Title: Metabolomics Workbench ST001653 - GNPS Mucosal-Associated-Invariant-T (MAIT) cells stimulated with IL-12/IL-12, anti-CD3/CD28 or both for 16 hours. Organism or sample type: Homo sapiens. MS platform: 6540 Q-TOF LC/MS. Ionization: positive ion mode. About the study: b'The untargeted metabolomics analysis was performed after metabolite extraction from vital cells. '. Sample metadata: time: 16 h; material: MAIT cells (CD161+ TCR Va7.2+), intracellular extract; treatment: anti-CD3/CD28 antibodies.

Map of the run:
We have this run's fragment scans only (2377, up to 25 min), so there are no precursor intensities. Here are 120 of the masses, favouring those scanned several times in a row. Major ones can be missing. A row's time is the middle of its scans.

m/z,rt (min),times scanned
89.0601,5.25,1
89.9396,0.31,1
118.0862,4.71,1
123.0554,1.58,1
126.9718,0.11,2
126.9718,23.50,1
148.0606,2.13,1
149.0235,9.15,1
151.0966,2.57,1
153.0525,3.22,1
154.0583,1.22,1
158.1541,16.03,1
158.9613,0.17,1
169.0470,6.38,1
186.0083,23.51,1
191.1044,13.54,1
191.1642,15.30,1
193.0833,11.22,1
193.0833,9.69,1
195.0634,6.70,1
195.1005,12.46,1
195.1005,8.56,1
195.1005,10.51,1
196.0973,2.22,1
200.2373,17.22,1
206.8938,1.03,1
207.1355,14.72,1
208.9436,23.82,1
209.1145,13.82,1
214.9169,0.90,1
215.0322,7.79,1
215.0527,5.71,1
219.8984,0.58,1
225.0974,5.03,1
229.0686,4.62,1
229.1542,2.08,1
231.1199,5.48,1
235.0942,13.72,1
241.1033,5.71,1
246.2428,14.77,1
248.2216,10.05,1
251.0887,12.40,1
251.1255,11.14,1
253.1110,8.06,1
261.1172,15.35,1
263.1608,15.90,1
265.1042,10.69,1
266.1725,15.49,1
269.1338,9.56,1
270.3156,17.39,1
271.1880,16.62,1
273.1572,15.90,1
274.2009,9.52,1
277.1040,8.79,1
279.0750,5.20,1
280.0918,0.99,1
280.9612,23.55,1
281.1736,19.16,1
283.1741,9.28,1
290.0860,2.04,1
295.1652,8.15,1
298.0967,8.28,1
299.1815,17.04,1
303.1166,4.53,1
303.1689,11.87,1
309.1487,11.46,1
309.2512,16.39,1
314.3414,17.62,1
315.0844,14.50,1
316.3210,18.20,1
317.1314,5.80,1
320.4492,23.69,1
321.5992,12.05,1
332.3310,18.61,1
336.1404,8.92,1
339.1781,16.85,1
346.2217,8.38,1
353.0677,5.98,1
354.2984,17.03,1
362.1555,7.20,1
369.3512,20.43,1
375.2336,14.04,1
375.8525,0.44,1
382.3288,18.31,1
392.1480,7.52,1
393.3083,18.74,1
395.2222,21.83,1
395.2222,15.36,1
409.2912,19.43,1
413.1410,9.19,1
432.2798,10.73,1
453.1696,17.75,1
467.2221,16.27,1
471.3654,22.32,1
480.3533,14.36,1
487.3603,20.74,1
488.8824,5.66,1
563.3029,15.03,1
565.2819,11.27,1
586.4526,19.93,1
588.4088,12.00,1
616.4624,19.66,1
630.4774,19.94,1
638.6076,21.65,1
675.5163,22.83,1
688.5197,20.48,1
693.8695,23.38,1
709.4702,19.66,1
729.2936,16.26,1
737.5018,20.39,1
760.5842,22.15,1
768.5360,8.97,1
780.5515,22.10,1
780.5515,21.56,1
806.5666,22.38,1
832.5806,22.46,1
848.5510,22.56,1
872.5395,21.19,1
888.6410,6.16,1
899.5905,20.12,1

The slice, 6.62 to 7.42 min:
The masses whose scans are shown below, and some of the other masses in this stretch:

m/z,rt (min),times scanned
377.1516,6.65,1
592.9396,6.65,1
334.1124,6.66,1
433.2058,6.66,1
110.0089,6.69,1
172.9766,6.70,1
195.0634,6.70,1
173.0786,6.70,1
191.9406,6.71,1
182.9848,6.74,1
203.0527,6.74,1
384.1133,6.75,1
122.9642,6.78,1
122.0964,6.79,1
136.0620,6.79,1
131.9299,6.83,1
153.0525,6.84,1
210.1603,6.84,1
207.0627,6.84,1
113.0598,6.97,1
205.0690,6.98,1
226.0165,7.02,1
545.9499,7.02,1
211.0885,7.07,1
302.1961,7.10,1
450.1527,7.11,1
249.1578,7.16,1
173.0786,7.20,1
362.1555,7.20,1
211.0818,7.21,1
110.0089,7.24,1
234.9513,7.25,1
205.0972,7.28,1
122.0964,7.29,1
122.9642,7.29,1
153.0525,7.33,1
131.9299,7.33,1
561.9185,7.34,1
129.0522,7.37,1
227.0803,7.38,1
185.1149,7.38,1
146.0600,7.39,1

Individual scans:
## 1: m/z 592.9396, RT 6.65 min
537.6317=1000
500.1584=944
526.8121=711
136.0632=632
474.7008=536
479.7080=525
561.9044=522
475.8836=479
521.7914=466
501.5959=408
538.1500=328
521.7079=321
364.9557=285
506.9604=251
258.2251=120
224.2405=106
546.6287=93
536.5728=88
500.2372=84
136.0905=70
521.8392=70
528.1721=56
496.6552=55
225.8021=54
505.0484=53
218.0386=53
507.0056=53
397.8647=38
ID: Reads as inorganic or metal-containing ion.

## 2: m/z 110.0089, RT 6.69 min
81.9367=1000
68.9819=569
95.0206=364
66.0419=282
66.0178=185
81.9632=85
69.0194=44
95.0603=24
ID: Reads as inorganic or metal-containing ion. A better scan would help confirm this.

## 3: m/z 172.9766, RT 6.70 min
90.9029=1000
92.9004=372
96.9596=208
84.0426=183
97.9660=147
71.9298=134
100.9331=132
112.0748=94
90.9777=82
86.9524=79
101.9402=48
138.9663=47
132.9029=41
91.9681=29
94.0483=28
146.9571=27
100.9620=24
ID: Reads as inorganic or metal-containing ion.

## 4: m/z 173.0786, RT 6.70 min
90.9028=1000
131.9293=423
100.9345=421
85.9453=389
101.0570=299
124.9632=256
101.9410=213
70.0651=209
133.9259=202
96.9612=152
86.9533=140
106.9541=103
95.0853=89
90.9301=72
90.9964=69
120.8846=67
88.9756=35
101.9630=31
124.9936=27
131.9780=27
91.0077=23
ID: Reads as inorganic or metal-containing ion. A better scan would help confirm this.

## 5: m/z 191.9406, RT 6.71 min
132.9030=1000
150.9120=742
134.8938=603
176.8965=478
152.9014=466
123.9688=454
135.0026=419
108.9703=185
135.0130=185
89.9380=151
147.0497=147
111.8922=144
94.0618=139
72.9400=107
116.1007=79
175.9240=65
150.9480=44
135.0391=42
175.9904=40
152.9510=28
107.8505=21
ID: Reads as inorganic or metal-containing ion.

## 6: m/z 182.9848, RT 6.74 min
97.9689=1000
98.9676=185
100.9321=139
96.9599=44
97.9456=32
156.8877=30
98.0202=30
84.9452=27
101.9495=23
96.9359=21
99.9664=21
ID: Reads as inorganic or metal-containing ion.

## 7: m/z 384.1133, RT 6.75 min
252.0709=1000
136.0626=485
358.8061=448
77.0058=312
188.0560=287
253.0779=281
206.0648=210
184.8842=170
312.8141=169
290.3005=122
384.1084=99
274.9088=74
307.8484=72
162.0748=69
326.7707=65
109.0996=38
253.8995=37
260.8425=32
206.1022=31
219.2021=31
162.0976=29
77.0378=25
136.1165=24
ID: Tentatively S-N6-succinyladenosine, O=C(O)CC(Nc1ncnc2c1ncn2C1OC(CO)C(O)C1O)C(=O)O (C14H17N5O8, [M+H]+). Class: Purine nucleosides.
Peaks: 253.0779 = C6H13N4O7+ | 252.0709 = C8H14NO8+
Structure candidates for C14H17N5O8 [M+H]+, most likely first: S-N6-succinyladenosine, O=C(O)CC(Nc1ncnc2c1ncn2C1OC(CO)C(O)C1O)C(=O)O, p=56% | something else, p=44%

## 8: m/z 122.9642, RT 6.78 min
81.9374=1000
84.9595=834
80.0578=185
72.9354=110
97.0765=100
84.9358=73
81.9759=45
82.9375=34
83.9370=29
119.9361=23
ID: Reads as inorganic or metal-containing ion.

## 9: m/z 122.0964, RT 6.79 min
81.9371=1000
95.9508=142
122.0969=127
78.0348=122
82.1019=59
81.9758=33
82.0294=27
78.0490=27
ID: Ion formula probably C8H12N+. Much of the strong signal is not assigned to this ion.

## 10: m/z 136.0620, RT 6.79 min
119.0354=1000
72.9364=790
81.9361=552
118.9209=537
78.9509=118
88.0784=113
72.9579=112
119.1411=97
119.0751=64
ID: The ion is C5H6N5+. Much of the strong signal is not assigned to this ion.

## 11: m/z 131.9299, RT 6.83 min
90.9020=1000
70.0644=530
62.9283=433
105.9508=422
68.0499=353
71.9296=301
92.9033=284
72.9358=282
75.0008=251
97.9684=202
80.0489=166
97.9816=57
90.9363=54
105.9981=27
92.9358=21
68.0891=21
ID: Reads as inorganic or metal-containing ion.

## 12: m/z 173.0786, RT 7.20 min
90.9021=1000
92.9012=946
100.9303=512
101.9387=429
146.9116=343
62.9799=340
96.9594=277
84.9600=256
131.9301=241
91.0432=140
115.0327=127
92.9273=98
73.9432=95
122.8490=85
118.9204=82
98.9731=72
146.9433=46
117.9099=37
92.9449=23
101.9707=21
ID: Reads as inorganic or metal-containing ion.

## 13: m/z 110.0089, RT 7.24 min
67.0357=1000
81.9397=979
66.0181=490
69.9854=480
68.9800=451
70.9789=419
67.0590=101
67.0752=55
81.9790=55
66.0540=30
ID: Reads as inorganic or metal-containing ion. A better scan would help confirm this.

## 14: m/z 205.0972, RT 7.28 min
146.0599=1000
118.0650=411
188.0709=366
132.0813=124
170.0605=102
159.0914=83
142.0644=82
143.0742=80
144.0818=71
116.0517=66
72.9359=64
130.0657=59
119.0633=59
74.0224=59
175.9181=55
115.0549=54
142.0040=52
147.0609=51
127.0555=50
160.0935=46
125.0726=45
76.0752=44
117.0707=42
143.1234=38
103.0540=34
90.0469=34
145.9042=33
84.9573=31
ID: Tentative: Tryptophan (C11H12N2O2, [M+H]+), c1cccc2c(CC(N)C(=O)O)c[nH]c12, or a close isomer. Class: Organoheterocyclic compounds / Indoles and derivatives.
Peaks: 188.0709 = C11H10NO2+ | 170.0605 = C11H8NO+ | 159.0914 = C10H11N2+ | 146.0599 = C9H8NO+ | 142.0644 = C10H8N+ | 132.0813 = C9H10N+ | 130.0657 = C9H8N+ | 118.0650 = C8H8N+ | 117.0707 = C9H9+ | 115.0549 = C9H7+

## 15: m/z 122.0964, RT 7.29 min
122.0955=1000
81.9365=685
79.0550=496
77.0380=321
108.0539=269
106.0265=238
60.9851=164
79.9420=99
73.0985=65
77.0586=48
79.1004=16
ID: The ion is C8H12N+.

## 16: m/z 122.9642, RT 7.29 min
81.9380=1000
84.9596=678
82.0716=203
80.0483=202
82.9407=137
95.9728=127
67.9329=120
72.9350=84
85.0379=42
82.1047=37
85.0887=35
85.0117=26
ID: Reads as inorganic or metal-containing ion.

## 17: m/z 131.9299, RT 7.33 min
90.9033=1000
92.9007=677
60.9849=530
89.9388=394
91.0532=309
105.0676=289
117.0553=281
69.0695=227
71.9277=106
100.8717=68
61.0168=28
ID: Reads as inorganic or metal-containing ion.

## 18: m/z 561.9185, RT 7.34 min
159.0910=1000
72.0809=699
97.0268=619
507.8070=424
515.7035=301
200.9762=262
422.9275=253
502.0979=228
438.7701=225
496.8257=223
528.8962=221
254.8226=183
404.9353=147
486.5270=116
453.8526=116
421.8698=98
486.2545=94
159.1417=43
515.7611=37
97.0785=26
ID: Low-mass fragments fit 159.0910 C10H11N2+, 72.0809 C4H10N+. No confident formula. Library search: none.

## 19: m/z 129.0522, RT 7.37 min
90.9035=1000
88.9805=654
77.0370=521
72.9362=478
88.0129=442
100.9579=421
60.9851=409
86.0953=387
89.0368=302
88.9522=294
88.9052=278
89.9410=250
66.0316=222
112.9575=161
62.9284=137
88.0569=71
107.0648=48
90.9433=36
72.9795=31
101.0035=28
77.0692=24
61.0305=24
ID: Reads as inorganic or metal-containing ion. A better scan would help confirm this.

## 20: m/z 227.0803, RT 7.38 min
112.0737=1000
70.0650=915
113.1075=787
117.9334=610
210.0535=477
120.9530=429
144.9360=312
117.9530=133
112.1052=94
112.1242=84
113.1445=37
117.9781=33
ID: Ion formula probably C11H12N2NaO2+. Another ion of the same compound would help confirm this.

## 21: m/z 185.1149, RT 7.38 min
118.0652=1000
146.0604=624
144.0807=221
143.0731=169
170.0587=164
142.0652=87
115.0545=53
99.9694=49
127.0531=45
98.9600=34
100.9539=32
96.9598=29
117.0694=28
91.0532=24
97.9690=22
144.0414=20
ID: No confident formula. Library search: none.

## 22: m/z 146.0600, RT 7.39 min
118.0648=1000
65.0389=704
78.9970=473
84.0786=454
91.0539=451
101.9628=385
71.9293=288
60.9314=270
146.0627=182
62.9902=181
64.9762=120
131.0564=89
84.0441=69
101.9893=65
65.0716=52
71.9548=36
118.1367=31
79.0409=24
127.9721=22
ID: The ion is C9H8NO+.

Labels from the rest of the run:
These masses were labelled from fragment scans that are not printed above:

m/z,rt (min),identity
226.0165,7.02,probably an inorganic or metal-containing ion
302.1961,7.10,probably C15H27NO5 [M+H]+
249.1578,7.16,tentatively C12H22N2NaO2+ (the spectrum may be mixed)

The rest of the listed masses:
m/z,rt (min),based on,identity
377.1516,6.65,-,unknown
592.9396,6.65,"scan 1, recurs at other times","probably an inorganic or metal-containing ion (perhaps background, or a peak's tail)"
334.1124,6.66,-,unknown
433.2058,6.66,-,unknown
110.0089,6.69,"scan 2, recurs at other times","probably an inorganic or metal-containing ion (perhaps background, or a peak's tail)"
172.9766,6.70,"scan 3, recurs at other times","probably an inorganic or metal-containing ion (perhaps background, or a peak's tail)"
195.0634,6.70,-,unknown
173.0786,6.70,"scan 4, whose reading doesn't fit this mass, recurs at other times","unknown (perhaps background, or a peak's tail)"
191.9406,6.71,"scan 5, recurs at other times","probably an inorganic or metal-containing ion (perhaps background, or a peak's tail)"
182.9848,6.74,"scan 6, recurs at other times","probably an inorganic or metal-containing ion (perhaps background, or a peak's tail)"
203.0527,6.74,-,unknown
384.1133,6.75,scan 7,"tentatively S-N6-succinyladenosine, C14H17N5O8 [M+H]+"
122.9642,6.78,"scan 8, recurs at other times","probably an inorganic or metal-containing ion (perhaps background, or a peak's tail)"
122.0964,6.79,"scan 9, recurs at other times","tentatively C8H12N+ (the spectrum may be mixed) (perhaps background, or a peak's tail)"
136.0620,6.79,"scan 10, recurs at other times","probably C5H6N5+ (the spectrum may be mixed) (perhaps background, or a peak's tail)"
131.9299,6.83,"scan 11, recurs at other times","probably an inorganic or metal-containing ion (perhaps background, or a peak's tail)"
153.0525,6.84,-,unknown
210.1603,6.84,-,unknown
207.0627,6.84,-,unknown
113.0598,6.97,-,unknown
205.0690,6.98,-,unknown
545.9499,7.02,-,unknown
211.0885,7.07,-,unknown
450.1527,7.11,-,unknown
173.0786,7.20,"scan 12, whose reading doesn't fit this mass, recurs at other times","unknown (perhaps background, or a peak's tail)"
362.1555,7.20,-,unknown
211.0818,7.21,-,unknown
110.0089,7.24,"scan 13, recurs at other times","probably an inorganic or metal-containing ion (perhaps background, or a peak's tail)"
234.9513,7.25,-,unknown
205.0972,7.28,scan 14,"tentatively Tryptophan or an isomer, C11H12N2O2 [M+H]+"
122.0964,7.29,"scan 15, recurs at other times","probably C8H12N+ (perhaps background, or a peak's tail)"
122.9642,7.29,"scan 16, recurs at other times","probably an inorganic or metal-containing ion (perhaps background, or a peak's tail)"
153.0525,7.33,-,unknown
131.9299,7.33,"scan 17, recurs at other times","probably an inorganic or metal-containing ion (perhaps background, or a peak's tail)"
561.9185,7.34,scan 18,unknown
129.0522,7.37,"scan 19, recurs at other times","probably an inorganic or metal-containing ion (perhaps background, or a peak's tail)"
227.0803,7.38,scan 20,tentatively C11H12N2NaO2+
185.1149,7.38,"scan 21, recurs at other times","unknown (perhaps background, or a peak's tail)"
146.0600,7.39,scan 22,probably C9H8NO+